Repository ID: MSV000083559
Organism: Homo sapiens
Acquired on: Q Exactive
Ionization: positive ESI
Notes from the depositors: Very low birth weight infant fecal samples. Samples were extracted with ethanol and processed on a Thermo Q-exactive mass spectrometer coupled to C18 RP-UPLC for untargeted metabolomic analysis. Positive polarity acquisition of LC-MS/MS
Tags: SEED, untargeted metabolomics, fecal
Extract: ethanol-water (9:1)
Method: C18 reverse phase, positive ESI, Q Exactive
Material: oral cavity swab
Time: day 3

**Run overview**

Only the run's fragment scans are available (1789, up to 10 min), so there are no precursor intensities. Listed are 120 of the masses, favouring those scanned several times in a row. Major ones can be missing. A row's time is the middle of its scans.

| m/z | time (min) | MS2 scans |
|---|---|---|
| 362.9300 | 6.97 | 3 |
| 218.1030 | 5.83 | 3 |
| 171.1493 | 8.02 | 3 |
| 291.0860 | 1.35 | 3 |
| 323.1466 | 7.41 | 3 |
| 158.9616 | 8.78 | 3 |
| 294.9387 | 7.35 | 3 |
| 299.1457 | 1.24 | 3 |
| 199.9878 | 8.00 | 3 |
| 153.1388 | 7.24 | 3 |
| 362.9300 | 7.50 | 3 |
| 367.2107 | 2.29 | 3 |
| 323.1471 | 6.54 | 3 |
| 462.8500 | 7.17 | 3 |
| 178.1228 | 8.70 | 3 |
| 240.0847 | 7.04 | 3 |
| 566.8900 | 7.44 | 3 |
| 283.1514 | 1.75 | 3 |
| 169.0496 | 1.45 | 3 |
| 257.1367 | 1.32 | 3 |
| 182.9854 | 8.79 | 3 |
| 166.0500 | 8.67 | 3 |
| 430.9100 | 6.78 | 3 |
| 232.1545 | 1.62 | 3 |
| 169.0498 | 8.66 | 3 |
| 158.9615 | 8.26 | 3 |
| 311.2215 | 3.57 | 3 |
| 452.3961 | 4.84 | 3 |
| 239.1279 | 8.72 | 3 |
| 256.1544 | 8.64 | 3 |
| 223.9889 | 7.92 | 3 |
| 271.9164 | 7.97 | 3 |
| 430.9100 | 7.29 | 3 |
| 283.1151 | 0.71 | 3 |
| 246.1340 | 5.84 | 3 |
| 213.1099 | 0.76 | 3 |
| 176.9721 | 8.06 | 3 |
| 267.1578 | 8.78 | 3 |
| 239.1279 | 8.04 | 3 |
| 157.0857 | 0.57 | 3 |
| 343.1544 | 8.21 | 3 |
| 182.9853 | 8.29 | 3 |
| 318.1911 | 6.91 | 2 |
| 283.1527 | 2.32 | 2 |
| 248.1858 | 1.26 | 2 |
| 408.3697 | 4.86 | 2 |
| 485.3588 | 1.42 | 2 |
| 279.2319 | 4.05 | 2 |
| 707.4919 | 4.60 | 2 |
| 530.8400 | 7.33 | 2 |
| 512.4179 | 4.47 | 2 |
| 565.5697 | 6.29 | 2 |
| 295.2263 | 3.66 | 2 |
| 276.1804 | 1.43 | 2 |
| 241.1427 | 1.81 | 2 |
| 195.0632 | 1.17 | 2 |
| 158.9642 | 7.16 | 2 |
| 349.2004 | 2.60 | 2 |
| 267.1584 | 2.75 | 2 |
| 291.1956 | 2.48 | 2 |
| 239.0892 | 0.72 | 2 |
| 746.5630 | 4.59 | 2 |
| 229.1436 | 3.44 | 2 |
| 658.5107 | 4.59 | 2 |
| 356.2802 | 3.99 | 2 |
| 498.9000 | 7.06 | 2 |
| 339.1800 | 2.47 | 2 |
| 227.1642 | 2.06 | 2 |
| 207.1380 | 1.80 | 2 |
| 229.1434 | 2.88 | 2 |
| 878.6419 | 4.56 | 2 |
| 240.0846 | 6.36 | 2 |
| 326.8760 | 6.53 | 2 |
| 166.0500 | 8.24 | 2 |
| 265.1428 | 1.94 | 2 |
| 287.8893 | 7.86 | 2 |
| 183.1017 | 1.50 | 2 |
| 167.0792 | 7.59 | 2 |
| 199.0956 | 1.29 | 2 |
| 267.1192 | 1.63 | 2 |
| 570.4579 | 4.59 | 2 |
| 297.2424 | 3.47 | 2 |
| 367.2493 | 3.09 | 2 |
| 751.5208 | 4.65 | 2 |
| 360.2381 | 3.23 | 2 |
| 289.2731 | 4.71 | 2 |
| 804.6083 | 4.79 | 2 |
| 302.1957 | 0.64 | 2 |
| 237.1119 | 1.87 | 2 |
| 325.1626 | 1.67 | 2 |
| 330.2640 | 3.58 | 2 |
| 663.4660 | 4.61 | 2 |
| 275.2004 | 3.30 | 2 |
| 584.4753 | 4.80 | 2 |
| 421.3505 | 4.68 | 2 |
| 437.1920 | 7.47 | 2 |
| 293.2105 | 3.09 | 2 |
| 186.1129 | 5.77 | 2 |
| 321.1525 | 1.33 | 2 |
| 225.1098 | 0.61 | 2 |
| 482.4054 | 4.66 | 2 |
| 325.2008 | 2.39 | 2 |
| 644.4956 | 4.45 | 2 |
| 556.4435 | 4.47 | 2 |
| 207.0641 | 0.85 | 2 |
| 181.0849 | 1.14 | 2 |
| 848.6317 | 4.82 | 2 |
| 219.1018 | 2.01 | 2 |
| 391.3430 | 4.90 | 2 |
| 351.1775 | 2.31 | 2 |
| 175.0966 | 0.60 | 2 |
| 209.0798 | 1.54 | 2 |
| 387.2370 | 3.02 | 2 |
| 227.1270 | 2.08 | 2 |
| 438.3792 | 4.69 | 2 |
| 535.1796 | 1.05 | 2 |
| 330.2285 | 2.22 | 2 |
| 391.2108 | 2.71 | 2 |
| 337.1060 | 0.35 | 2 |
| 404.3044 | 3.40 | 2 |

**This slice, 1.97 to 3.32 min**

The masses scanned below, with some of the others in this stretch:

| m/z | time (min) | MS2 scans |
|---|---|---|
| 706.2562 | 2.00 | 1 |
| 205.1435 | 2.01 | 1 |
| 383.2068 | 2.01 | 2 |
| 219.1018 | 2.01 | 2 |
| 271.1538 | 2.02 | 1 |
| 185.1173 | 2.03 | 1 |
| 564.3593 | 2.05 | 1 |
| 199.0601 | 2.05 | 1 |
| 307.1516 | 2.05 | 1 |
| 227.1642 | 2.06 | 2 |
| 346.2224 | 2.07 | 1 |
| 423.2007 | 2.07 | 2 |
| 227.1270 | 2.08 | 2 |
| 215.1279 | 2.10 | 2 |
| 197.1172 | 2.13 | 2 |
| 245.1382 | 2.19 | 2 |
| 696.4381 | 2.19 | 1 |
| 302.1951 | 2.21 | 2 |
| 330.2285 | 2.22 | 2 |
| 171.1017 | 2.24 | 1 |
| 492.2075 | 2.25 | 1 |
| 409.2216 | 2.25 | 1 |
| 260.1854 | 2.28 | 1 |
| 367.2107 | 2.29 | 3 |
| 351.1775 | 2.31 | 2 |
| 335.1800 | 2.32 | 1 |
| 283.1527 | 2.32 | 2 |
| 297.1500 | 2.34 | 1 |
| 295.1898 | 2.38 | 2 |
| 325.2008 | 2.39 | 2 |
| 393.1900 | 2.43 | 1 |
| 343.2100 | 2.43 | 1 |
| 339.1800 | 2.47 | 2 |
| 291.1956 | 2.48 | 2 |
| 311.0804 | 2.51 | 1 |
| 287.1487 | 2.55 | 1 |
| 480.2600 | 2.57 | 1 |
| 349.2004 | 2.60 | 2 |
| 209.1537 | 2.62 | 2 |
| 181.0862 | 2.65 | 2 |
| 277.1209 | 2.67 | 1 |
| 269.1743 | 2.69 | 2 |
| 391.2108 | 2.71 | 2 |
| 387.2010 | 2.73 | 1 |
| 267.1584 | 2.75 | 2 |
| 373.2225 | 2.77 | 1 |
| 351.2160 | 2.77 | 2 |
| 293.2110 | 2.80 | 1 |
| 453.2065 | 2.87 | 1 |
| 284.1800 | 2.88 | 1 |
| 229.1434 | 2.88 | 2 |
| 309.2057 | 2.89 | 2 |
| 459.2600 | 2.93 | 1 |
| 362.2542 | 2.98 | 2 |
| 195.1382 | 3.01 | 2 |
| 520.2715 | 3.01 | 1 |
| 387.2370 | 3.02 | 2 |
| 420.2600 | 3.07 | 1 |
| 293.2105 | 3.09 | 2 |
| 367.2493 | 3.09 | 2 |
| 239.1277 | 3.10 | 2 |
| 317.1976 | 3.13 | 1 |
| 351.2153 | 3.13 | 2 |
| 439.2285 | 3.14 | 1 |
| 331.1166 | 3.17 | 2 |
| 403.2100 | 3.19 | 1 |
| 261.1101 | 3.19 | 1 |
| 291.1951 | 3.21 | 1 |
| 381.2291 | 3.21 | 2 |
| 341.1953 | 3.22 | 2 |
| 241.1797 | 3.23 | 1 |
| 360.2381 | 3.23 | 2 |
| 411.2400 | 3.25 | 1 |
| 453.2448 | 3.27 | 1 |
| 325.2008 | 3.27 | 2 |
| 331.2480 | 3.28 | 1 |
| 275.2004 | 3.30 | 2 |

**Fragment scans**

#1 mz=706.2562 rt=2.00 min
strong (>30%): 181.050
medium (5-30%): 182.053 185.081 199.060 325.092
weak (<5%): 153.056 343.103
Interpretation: Likely formula C30H40O18 ([M+NH4]+, ion C30H44NO18+). Likely class: Tannins.
Peaks:
181.050 = C9H9O4+
185.081 = C9H13O4+
199.060 = C9H11O5+
325.092 = C15H17O8+
343.103 = C15H19O9+

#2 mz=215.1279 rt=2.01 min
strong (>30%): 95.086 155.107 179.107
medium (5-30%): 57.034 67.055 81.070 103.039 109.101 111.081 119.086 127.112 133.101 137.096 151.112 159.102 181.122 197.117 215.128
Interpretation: Composition C11H19O4+; not identified further.
Peaks:
57.034 = C3H5O+ (C8H14O3 lost)
67.055 = C5H7+ (C6H12O4 lost)
81.070 = C6H9+ (C5H10O4 lost)
95.086 = C7H11+ (C4H8O4 lost)
103.039 = C4H7O3+ (C7H12O lost)
109.101 = C8H13+ (C3H6O4 lost)
111.081 = C7H11O+ (C4H8O3 lost)
119.086 = C9H11+
127.112 = C8H15O+ (C3H4O3 lost)
133.101 = C10H13+
137.096 = C9H13O+ (C2H6O3 lost)
151.112 = C10H15O+ (CH2O2 + H2O lost)
155.107 = C9H15O2+ (C2H4O2 lost)
159.102 = C8H15O3+ (C3H4O lost)
179.107 = C11H15O2+ (2 H2O lost)
197.117 = C11H17O3+ (H2O lost)
215.128 = C11H19O4+ precursor

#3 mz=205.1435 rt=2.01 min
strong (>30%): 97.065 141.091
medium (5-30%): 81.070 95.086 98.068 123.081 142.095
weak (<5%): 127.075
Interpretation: Likely formula C10H20O4 ([M+H]+, ion C10H21O4+).
Peaks:
81.070 = C6H9+
95.086 = C7H11+
97.065 = C6H9O+
141.091 = C8H13O2+

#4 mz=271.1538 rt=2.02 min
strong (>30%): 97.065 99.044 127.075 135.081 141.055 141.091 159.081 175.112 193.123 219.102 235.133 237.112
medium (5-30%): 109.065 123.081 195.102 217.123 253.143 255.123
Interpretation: Composition C14H23O5+; not identified further.
Peaks:
97.065 = C6H9O+ (C8H14O4 lost)
99.044 = C5H7O2+ (C9H16O3 lost)
109.065 = C7H9O+ (C7H14O4 lost)
127.075 = C7H11O2+ (C7H12O3 lost)
135.081 = C9H11O+ (C5H12O4 lost)
141.055 = C7H9O3+ (C7H14O2 lost)
141.091 = C8H13O2+ (C6H10O3 lost)
159.081 = C11H11O+
175.112 = C12H15O+
193.123 = C12H17O2+ (C2H6O3 lost)
195.102 = C11H15O3+ (C3H8O2 lost)
217.123 = C14H17O2+ (3 H2O lost)
219.102 = C13H15O3+
235.133 = C14H19O3+ (2 H2O lost)
237.112 = C13H17O4+
253.143 = C14H21O4+ (H2O lost)
255.123 = C13H19O5+ (CH4 lost)

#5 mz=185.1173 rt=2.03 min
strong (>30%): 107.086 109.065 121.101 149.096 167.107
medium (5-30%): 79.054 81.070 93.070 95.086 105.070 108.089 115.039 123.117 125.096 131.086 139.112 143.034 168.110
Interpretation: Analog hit: Loliolide | CC1(C)CC(O)CC2(C)OC(=O)C=C12 | [M+H]+ | delta -12.0000 | -C. That gives C10H16O3 ([M+H]+). The scaffold is a hypothesis.
Peaks:
79.054 = C6H7+ (C4H10O3 lost)
81.070 = C6H9+ (C4H8O3 lost)
93.070 = C7H9+ (C3H8O3 lost)
95.086 = C7H11+ (C3H6O3 lost)
105.070 = C8H9+
107.086 = C8H11+ (C2H6O3 lost)
109.065 = C7H9O+ (C3H8O2 lost)
121.101 = C9H13+ (CH2O2 + H2O lost)
123.117 = C9H15+ (CH2O3 lost)
125.096 = C8H13O+ (C2H4O2 lost)
131.086 = C10H11+ (3 H2O lost)
139.112 = C9H15O+ (CH2O2 lost)
149.096 = C10H13O+ (2 H2O lost)
167.107 = C10H15O2+ (H2O lost)

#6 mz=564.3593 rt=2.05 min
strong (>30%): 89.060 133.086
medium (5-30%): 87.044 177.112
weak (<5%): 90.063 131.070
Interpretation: Putatively dodecaethylene glycol (C24H50O13, [M+NH4]+): O(CCO)CCOCCOCCOCCOCCOCCOCCOCCOCCOCCOCCO.
Peaks:
87.044 = C4H7O2+
89.060 = C4H9O2+ from *CCOCCO
131.070 = C6H11O3+
133.086 = C6H13O3+ from *CCOCCOCCO
177.112 = C8H17O4+ from *CCOCCOCCOCCO

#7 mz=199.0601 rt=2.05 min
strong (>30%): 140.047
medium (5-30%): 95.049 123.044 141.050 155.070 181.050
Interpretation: Putatively Syringic acid (C9H10O5, [M+H]+): COc1cc(C(=O)O)cc(OC)c1O.
Peaks:
95.049 = C6H7O+ (C3H4O4 lost)
123.044 = C7H7O2+ (C2H4O3 lost)
140.047 = C7H8O3+•
155.070 = C8H11O3+ (CO2 lost)
181.050 = C9H9O4+ (H2O lost)

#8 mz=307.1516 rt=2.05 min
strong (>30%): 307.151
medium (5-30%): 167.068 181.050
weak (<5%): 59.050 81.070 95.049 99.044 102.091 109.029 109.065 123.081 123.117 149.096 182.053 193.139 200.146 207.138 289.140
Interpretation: Composition C15H24NaO5+; not identified further. Possibly formed in the source.
Peaks:
59.050 = C3H7O+
81.070 = C6H9+
95.049 = C6H7O+
99.044 = C5H7O2+
109.029 = C6H5O2+ (C9H19NaO3 lost)
109.065 = C7H9O+ (C8H15NaO4 lost)
123.117 = C9H15+ (C6H9NaO5 lost)
149.096 = C10H13O+ (C5H11NaO4 lost)
167.068 = C7H12NaO3+ (C8H12O2 lost)
181.050 = C9H9O4+
207.138 = C13H19O2+ (C2H5NaO3 lost)
289.140 = C15H22NaO4+ (H2O lost)
307.151 = C15H24NaO5+ precursor

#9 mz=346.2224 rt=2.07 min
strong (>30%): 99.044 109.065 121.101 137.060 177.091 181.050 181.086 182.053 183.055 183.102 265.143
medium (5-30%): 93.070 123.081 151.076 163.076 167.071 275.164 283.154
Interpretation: Likely formula C17H28O6 ([M+NH4]+, ion C17H32NO6+).
Peaks:
93.070 = C7H9+
99.044 = C5H7O2+
109.065 = C7H9O+
121.101 = C9H13+
137.060 = C8H9O2+
151.076 = C9H11O2+
163.076 = C10H11O2+
167.071 = C9H11O3+
177.091 = C11H13O2+
181.050 = C9H9O4+
181.086 = C10H13O3+
183.102 = C10H15O3+ (C7H17NO3 lost)
265.143 = C15H21O4+
275.164 = C17H23O3+
283.154 = C15H23O5+

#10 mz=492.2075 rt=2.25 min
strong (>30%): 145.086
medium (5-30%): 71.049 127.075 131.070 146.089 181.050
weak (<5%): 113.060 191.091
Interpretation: Likely formula C21H30O12 ([M+NH4]+, ion C21H34NO12+).
Peaks:
71.049 = C4H7O+
113.060 = C6H9O2+
127.075 = C7H11O2+
131.070 = C6H11O3+
145.086 = C7H13O3+
181.050 = C9H9O4+

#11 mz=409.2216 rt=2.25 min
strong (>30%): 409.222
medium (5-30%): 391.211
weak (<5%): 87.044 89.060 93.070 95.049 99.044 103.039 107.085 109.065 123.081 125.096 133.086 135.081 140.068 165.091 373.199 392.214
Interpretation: Composition C20H34NaO7+; not identified further.
Peaks:
87.044 = C4H7O2+
89.060 = C4H9O2+
93.070 = C7H9+
95.049 = C6H7O+
99.044 = C5H7O2+
103.039 = C4H7O3+
107.085 = C8H11+
109.065 = C7H9O+
125.096 = C8H13O+
133.086 = C6H13O3+
135.081 = C9H11O+
165.091 = C10H13O2+
391.211 = C20H32NaO6+ (H2O lost)
409.222 = C20H34NaO7+ precursor

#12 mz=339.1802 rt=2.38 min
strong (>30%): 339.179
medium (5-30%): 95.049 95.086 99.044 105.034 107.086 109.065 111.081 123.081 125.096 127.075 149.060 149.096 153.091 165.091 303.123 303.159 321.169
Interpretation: Composition C18H27O6+; not identified further. This scan alone may not settle the call.
Peaks:
95.049 = C6H7O+
95.086 = C7H11+
99.044 = C5H7O2+
105.034 = C7H5O+
107.086 = C8H11+
109.065 = C7H9O+
111.081 = C7H11O+
125.096 = C8H13O+
127.075 = C7H11O2+
149.060 = C9H9O2+ (C9H18O4 lost)
149.096 = C10H13O+ (C8H14O5 lost)
153.091 = C9H13O2+ (C9H14O4 lost)
165.091 = C10H13O2+ (C8H14O4 lost)
303.159 = C18H23O4+ (2 H2O lost)
321.169 = C18H25O5+ (H2O lost)
339.179 = C18H27O6+ precursor

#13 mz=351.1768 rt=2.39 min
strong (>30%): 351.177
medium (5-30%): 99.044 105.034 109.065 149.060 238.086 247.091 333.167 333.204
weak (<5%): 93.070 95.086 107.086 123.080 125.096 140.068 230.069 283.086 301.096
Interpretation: Likely formula C17H28O6 ([M+Na]+, ion C17H28NaO6+).
Peaks:
93.070 = C7H9+
95.086 = C7H11+
99.044 = C5H7O2+
105.034 = C7H5O+
107.086 = C8H11+
109.065 = C7H9O+
125.096 = C8H13O+
149.060 = C9H9O2+
333.167 = C17H26NaO5+ (H2O lost)
351.177 = C17H28NaO6+ precursor

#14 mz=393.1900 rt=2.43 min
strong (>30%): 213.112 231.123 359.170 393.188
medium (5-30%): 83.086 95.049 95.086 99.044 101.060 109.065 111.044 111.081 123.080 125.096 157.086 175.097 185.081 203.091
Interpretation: Low-mass fragments fit 157.086 C8H13O3+, 109.065 C7H9O+, 95.086 C7H11+, 83.086 C6H11+.

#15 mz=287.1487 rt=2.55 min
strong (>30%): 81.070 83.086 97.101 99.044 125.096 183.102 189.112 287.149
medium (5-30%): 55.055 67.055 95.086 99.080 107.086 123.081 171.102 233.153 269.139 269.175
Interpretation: Likely formula C14H22O6 ([M+H]+, ion C14H23O6+).
Peaks:
55.055 = C4H7+
67.055 = C5H7+
81.070 = C6H9+
83.086 = C6H11+
95.086 = C7H11+ (C7H12O6 lost)
97.101 = C7H13+ (C7H10O6 lost)
99.044 = C5H7O2+ (C9H16O4 lost)
99.080 = C6H11O+ (C8H12O5 lost)
107.086 = C8H11+ (C6H12O6 lost)
125.096 = C8H13O+ (C6H10O5 lost)
171.102 = C9H15O3+ (C5H8O3 lost)
183.102 = C10H15O3+ (C4H8O3 lost)
189.112 = C9H17O4+ (C5H6O2 lost)
269.139 = C14H21O5+ (H2O lost)
287.149 = C14H23O6+ precursor

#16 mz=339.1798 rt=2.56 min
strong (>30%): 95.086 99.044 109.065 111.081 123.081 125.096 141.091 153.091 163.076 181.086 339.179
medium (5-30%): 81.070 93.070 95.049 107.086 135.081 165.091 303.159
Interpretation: Ion formula probably C18H27O6+.
Peaks:
81.070 = C6H9+
93.070 = C7H9+
95.049 = C6H7O+
95.086 = C7H11+
99.044 = C5H7O2+
107.086 = C8H11+
109.065 = C7H9O+
111.081 = C7H11O+
125.096 = C8H13O+
135.081 = C9H11O+
141.091 = C8H13O2+ (C10H14O4 lost)
153.091 = C9H13O2+ (C9H14O4 lost)
163.076 = C10H11O2+ (C8H16O4 lost)
165.091 = C10H13O2+ (C8H14O4 lost)
181.086 = C10H13O3+ (C8H14O3 lost)
303.159 = C18H23O4+ (2 H2O lost)
339.179 = C18H27O6+ precursor

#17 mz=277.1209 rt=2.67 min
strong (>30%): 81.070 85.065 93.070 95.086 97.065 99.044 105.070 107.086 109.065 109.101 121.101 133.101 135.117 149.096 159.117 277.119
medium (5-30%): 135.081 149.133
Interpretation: Tentative formulas, best first: C19H17O2+, score 0.61; C11H21N2O4S+, score 0.30. Under C19H17O2+: assigned ions: 135.081 C9H11O+, 109.065 C7H9O+, 107.086 C8H11+, 105.070 C8H9+, 99.044 C5H7O2+, 97.065 C6H9O+, 95.086 C7H11+, 93.070 C7H9+, 85.065 C5H9O+, 81.070 C6H9+.

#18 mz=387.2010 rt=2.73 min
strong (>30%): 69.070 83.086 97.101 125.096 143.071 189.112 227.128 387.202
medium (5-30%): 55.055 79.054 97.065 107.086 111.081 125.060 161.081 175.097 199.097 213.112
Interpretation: Composition C19H31O8+; not identified further.
Peaks:
55.055 = C4H7+
69.070 = C5H9+
79.054 = C6H7+
83.086 = C6H11+
97.065 = C6H9O+
97.101 = C7H13+
107.086 = C8H11+
111.081 = C7H11O+
125.060 = C7H9O2+
125.096 = C8H13O+
143.071 = C7H11O3+
161.081 = C7H13O4+
175.097 = C8H15O4+
189.112 = C9H17O4+ (C10H14O4 lost)
199.097 = C10H15O4+ (C9H16O4 lost)
213.112 = C11H17O4+ (C8H14O4 lost)
227.128 = C12H19O4+ (C7H12O4 lost)
387.202 = C19H31O8+ precursor

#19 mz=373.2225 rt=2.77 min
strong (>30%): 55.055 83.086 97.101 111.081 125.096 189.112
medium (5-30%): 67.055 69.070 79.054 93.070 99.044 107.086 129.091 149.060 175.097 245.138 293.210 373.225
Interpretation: Ion formula probably C19H33O7+.
Peaks:
55.055 = C4H7+
67.055 = C5H7+
69.070 = C5H9+
79.054 = C6H7+
83.086 = C6H11+
93.070 = C7H9+
97.101 = C7H13+
99.044 = C5H7O2+
107.086 = C8H11+
111.081 = C7H11O+
125.096 = C8H13O+
129.091 = C7H13O2+
149.060 = C9H9O2+
175.097 = C8H15O4+ (C11H18O3 lost)
189.112 = C9H17O4+ (C10H16O3 lost)
245.138 = C12H21O5+ (C7H12O2 lost)
293.210 = C18H29O3+ (CH4O4 lost)
373.225 = C19H33O7+ precursor

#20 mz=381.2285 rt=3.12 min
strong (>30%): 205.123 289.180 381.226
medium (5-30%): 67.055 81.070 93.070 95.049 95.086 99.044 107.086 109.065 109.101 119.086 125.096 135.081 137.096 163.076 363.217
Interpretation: Tentatively the lipid MG 18:5;O2 (C21H32O6, [M+H]+). This scan alone may not settle the call.
Peaks:
67.055 = C5H7+
81.070 = C6H9+
93.070 = C7H9+
95.049 = C6H7O+
95.086 = C7H11+
99.044 = C5H7O2+
107.086 = C8H11+
109.065 = C7H9O+
109.101 = C8H13+
119.086 = C9H11+
125.096 = C8H13O+
135.081 = C9H11O+
137.096 = C9H13O+
163.076 = C10H11O2+
205.123 = C13H17O2+ (C8H16O4 lost)
289.180 = C18H25O3+ (C3H8O3 lost)
363.217 = C21H31O5+ (H2O lost)
381.226 = C21H33O6+ precursor

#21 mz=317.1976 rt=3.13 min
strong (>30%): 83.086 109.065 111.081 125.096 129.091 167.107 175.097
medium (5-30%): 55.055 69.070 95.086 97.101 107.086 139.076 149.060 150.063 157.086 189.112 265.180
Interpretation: Likely formula C16H28O6 ([M+H]+, ion C16H29O6+). This scan alone may not settle the call.
Peaks:
55.055 = C4H7+
69.070 = C5H9+
83.086 = C6H11+
95.086 = C7H11+
97.101 = C7H13+
107.086 = C8H11+
109.065 = C7H9O+
111.081 = C7H11O+
125.096 = C8H13O+ (C8H16O5 lost)
129.091 = C7H13O2+ (C9H16O4 lost)
139.076 = C8H11O2+ (C8H18O4 lost)
149.060 = C9H9O2+
157.086 = C8H13O3+ (C8H16O3 lost)
167.107 = C10H15O2+ (C6H14O4 lost)
175.097 = C8H15O4+ (C8H14O2 lost)
189.112 = C9H17O4+ (C7H12O2 lost)
Ranked candidates for C16H28O6 [M+H]+:
O=C(O)CCCCCCCOC(=O)CCCCCCC(=O)O (in silico), p=10%
CCC(CCCC(=O)O)COC(=O)CCCCCCC(=O)O (in silico), p=3%
none of these, p=87%

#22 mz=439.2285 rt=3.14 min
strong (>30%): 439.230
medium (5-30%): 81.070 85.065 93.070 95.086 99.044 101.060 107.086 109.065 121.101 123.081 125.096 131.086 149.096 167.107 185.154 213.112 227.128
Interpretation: Ion formula probably C21H36NaO8+. This scan alone may not settle the call.
Peaks:
81.070 = C6H9+
85.065 = C5H9O+
93.070 = C7H9+
95.086 = C7H11+
99.044 = C5H7O2+
101.060 = C5H9O2+
107.086 = C8H11+
109.065 = C7H9O+
121.101 = C9H13+
125.096 = C8H13O+
131.086 = C10H11+
149.096 = C10H13O+
167.107 = C10H15O2+
185.154 = C11H21O2+
213.112 = C11H17O4+
227.128 = C12H19O4+
439.230 = C21H36NaO8+ precursor

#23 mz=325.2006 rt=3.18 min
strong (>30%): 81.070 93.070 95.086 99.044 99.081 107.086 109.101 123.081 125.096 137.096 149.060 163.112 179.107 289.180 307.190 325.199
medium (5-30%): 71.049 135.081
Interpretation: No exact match. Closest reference: FA 18:2;O3 ([M+H-2H2O]+ 293.2111), shifted by +31.9898 (+O2). Ion formula C18H29O5+. The scaffold is a hypothesis.
Peaks:
81.070 = C6H9+
93.070 = C7H9+
95.086 = C7H11+
99.044 = C5H7O2+
107.086 = C8H11+
109.101 = C8H13+
125.096 = C8H13O+
135.081 = C9H11O+ (C9H18O4 lost)
137.096 = C9H13O+ (C9H16O4 lost)
149.060 = C9H9O2+ (C9H20O3 lost)
163.112 = C11H15O+ (C7H14O4 lost)
179.107 = C11H15O2+ (C7H14O3 lost)
289.180 = C18H25O3+ (2 H2O lost)
307.190 = C18H27O4+ (H2O lost)
325.199 = C18H29O5+ precursor

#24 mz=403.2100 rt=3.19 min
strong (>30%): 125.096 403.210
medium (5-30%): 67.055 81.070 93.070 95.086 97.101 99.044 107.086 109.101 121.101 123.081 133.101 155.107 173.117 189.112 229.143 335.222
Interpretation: Comes out with scan 20, and together they fit one molecule, C21H32O6, as [M+H]+ there and [M+Na]+ here. So this ion is probably C21H32NaO6+.
Peaks:
67.055 = C5H7+
81.070 = C6H9+
93.070 = C7H9+
95.086 = C7H11+
97.101 = C7H13+
99.044 = C5H7O2+
107.086 = C8H11+
109.101 = C8H13+
121.101 = C9H13+
125.096 = C8H13O+
133.101 = C10H13+
155.107 = C9H15O2+
173.117 = C9H17O3+
189.112 = C9H17O4+
229.143 = C12H21O4+ (C9H11NaO2 lost)
403.210 = C21H32NaO6+ precursor

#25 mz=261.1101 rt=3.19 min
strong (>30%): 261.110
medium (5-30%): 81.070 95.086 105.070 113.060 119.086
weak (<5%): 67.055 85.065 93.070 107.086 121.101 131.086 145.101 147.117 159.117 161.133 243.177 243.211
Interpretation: Composition C13H18NaO4+; not identified further. This ion alone may not settle the call.
Peaks:
67.055 = C5H7+ (C8H11NaO4 lost)
81.070 = C6H9+ (C7H9NaO4 lost)
85.065 = C5H9O+ (C8H9NaO3 lost)
93.070 = C7H9+ (C6H9NaO4 lost)
95.086 = C7H11+ (C6H7NaO4 lost)
105.070 = C8H9+ (C5H9NaO4 lost)
107.086 = C8H11+ (C5H7NaO4 lost)
113.060 = C6H9O2+ (C7H9NaO2 lost)
119.086 = C9H11+ (C4H7NaO4 lost)
121.101 = C9H13+ (C4H5NaO4 lost)
131.086 = C10H11+ (C3H7NaO4 lost)
145.101 = C11H13+ (C2H5NaO4 lost)
147.117 = C11H15+ (C2H3NaO4 lost)
159.117 = C12H15+ (CH3NaO4 lost)
261.110 = C13H18NaO4+ precursor

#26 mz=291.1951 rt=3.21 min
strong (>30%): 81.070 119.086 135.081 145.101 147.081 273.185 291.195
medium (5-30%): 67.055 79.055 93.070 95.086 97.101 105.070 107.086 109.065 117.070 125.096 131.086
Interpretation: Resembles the [M+H-2H2O]+ spectrum of FA 18:2;O3 (m/z 293.2111); the precursor differs by -H2. That gives C18H27O3+. The link is tentative.
Peaks:
67.055 = C5H7+
79.055 = C6H7+
81.070 = C6H9+
93.070 = C7H9+ (C11H18O3 lost)
95.086 = C7H11+ (C11H16O3 lost)
97.101 = C7H13+ (C11H14O3 lost)
105.070 = C8H9+ (C10H18O3 lost)
107.086 = C8H11+ (C10H16O3 lost)
109.065 = C7H9O+ (C11H18O2 lost)
117.070 = C9H9+ (C9H18O3 lost)
119.086 = C9H11+ (C9H16O3 lost)
125.096 = C8H13O+ (C10H14O2 lost)
131.086 = C10H11+ (C8H16O3 lost)
135.081 = C9H11O+ (C9H16O2 lost)
145.101 = C11H13+ (C7H14O3 lost)
147.081 = C10H11O+ (C8H16O2 lost)
273.185 = C18H25O2+ (H2O lost)
291.195 = C18H27O3+ precursor

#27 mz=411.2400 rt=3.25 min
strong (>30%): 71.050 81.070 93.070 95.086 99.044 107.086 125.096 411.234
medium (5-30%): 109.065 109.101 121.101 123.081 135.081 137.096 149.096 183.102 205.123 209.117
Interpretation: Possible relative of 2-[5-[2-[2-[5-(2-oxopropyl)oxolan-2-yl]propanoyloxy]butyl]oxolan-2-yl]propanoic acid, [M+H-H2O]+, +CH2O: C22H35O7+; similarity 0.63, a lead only. Tentative formulas, best first: C22H35O7+, score 0.24. Low-mass fragments fit 149.096 C10H13O+, 121.101 C9H13+, 109.101 C8H13+, 107.086 C8H11+, 95.086 C7H11+, 93.070 C7H9+, 81.070 C6H9+, 71.050 C4H7O+.

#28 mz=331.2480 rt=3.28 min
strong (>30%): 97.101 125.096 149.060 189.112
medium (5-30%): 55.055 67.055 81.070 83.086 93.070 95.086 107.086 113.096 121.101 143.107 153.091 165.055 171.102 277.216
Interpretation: Likely formula C18H34O5 ([M+H]+, ion C18H35O5+).
Peaks:
55.055 = C4H7+
67.055 = C5H7+
81.070 = C6H9+
83.086 = C6H11+
93.070 = C7H9+
95.086 = C7H11+
97.101 = C7H13+
107.086 = C8H11+
113.096 = C7H13O+
121.101 = C9H13+
125.096 = C8H13O+
143.107 = C8H15O2+ (C10H20O3 lost)
149.060 = C9H9O2+
153.091 = C9H13O2+
171.102 = C9H15O3+ (C9H20O2 lost)
189.112 = C9H17O4+ (C9H18O lost)
277.216 = C18H29O2+ (3 H2O lost)

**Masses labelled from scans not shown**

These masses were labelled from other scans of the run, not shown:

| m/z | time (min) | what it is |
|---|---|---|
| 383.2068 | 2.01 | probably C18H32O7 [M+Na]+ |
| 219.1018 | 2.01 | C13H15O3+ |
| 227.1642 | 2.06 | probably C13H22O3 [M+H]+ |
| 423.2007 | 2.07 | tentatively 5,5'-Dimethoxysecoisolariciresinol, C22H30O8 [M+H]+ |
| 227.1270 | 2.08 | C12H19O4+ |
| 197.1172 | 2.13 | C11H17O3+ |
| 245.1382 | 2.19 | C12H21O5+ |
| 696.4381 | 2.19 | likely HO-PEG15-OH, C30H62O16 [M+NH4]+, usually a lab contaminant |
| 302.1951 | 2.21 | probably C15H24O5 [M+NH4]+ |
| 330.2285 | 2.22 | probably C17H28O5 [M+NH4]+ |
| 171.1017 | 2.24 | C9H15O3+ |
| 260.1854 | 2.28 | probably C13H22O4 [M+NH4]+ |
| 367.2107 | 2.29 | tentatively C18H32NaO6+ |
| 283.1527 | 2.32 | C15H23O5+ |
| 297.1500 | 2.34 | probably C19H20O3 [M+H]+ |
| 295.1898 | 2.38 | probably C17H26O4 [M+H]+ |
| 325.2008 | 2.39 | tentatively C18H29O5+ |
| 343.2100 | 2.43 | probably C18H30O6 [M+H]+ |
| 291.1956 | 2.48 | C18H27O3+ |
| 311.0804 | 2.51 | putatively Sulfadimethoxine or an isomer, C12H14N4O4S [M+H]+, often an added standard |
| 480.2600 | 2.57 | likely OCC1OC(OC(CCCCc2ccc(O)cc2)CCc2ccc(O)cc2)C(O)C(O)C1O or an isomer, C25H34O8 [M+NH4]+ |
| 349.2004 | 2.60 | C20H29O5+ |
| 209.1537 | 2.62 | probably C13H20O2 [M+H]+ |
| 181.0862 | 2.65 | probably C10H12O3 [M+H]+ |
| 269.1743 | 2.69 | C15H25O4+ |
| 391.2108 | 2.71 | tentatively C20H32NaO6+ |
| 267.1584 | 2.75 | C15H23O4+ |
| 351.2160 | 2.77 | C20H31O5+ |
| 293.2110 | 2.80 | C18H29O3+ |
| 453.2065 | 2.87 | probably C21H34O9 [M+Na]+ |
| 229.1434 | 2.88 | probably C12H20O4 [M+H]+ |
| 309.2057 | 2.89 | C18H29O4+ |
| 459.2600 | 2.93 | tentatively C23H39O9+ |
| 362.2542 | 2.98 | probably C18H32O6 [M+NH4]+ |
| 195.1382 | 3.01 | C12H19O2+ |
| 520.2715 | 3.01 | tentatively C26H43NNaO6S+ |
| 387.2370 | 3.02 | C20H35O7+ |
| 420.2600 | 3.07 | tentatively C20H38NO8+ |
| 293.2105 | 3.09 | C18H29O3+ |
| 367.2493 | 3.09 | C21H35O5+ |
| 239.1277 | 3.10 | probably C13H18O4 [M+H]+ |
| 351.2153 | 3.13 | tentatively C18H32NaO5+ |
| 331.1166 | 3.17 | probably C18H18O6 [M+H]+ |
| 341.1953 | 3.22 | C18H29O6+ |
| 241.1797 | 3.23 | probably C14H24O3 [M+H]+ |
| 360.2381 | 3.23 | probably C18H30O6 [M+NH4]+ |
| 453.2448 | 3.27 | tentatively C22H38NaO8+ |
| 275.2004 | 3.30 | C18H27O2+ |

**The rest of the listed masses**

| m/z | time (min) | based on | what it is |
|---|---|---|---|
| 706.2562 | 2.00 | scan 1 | probably C30H40O18 [M+NH4]+ |
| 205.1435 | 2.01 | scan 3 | probably C10H20O4 [M+H]+ |
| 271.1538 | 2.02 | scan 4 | C14H23O5+ |
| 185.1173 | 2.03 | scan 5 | probably C10H16O3 [M+H]+ |
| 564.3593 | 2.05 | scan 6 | putatively dodecaethylene glycol, C24H50O13 [M+NH4]+, usually a lab contaminant |
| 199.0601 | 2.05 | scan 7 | putatively Syringic acid, C9H10O5 [M+H]+ |
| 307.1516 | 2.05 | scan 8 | C15H24NaO5+ |
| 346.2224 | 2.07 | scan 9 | probably C17H28O6 [M+NH4]+ |
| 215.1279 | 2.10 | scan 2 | C11H19O4+ |
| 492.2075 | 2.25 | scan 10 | probably C21H30O12 [M+NH4]+ |
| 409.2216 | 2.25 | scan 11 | C20H34NaO7+ |
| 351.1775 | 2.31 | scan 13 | probably C17H28O6 [M+Na]+ |
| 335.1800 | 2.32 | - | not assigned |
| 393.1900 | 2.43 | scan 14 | not assigned |
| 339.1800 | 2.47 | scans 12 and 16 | probably C18H27O6+ |
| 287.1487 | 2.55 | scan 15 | probably C14H22O6 [M+H]+ |
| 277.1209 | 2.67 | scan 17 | not assigned |
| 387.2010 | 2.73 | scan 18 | C19H31O8+ |
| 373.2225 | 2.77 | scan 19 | tentatively C19H33O7+ |
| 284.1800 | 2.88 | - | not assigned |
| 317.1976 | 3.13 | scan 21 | probably C16H28O6 [M+H]+ |
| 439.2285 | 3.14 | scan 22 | tentatively C21H36NaO8+ |
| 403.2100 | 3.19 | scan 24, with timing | probably [M+Na]+ of the molecule that gives 381.2291 (tentatively MG 18:5;O2) |
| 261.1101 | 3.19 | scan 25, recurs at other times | probably C13H18NaO4+ (perhaps background, or a peak's tail) |
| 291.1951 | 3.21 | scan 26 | C18H27O3+ |
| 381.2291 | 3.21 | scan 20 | tentatively MG 18:5;O2, C21H32O6 [M+H]+ |
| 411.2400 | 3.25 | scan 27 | not assigned |
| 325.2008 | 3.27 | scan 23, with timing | probably [M+H-H2O]+ of the molecule that gives 360.2381 (C18H30O6) |
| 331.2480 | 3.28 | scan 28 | probably C18H34O5 [M+H]+ |

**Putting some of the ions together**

- At 3.21 min, 2 masses probably come from one molecule, tentatively MG 18:5;O2 (C21H32O6): 381.2291 [M+H]+ and 403.2100 [M+Na]+.
- At 3.23 min, 2 masses probably come from one molecule, C18H30O6: 360.2381 [M+NH4]+ and 325.2008 [M+H-H2O]+.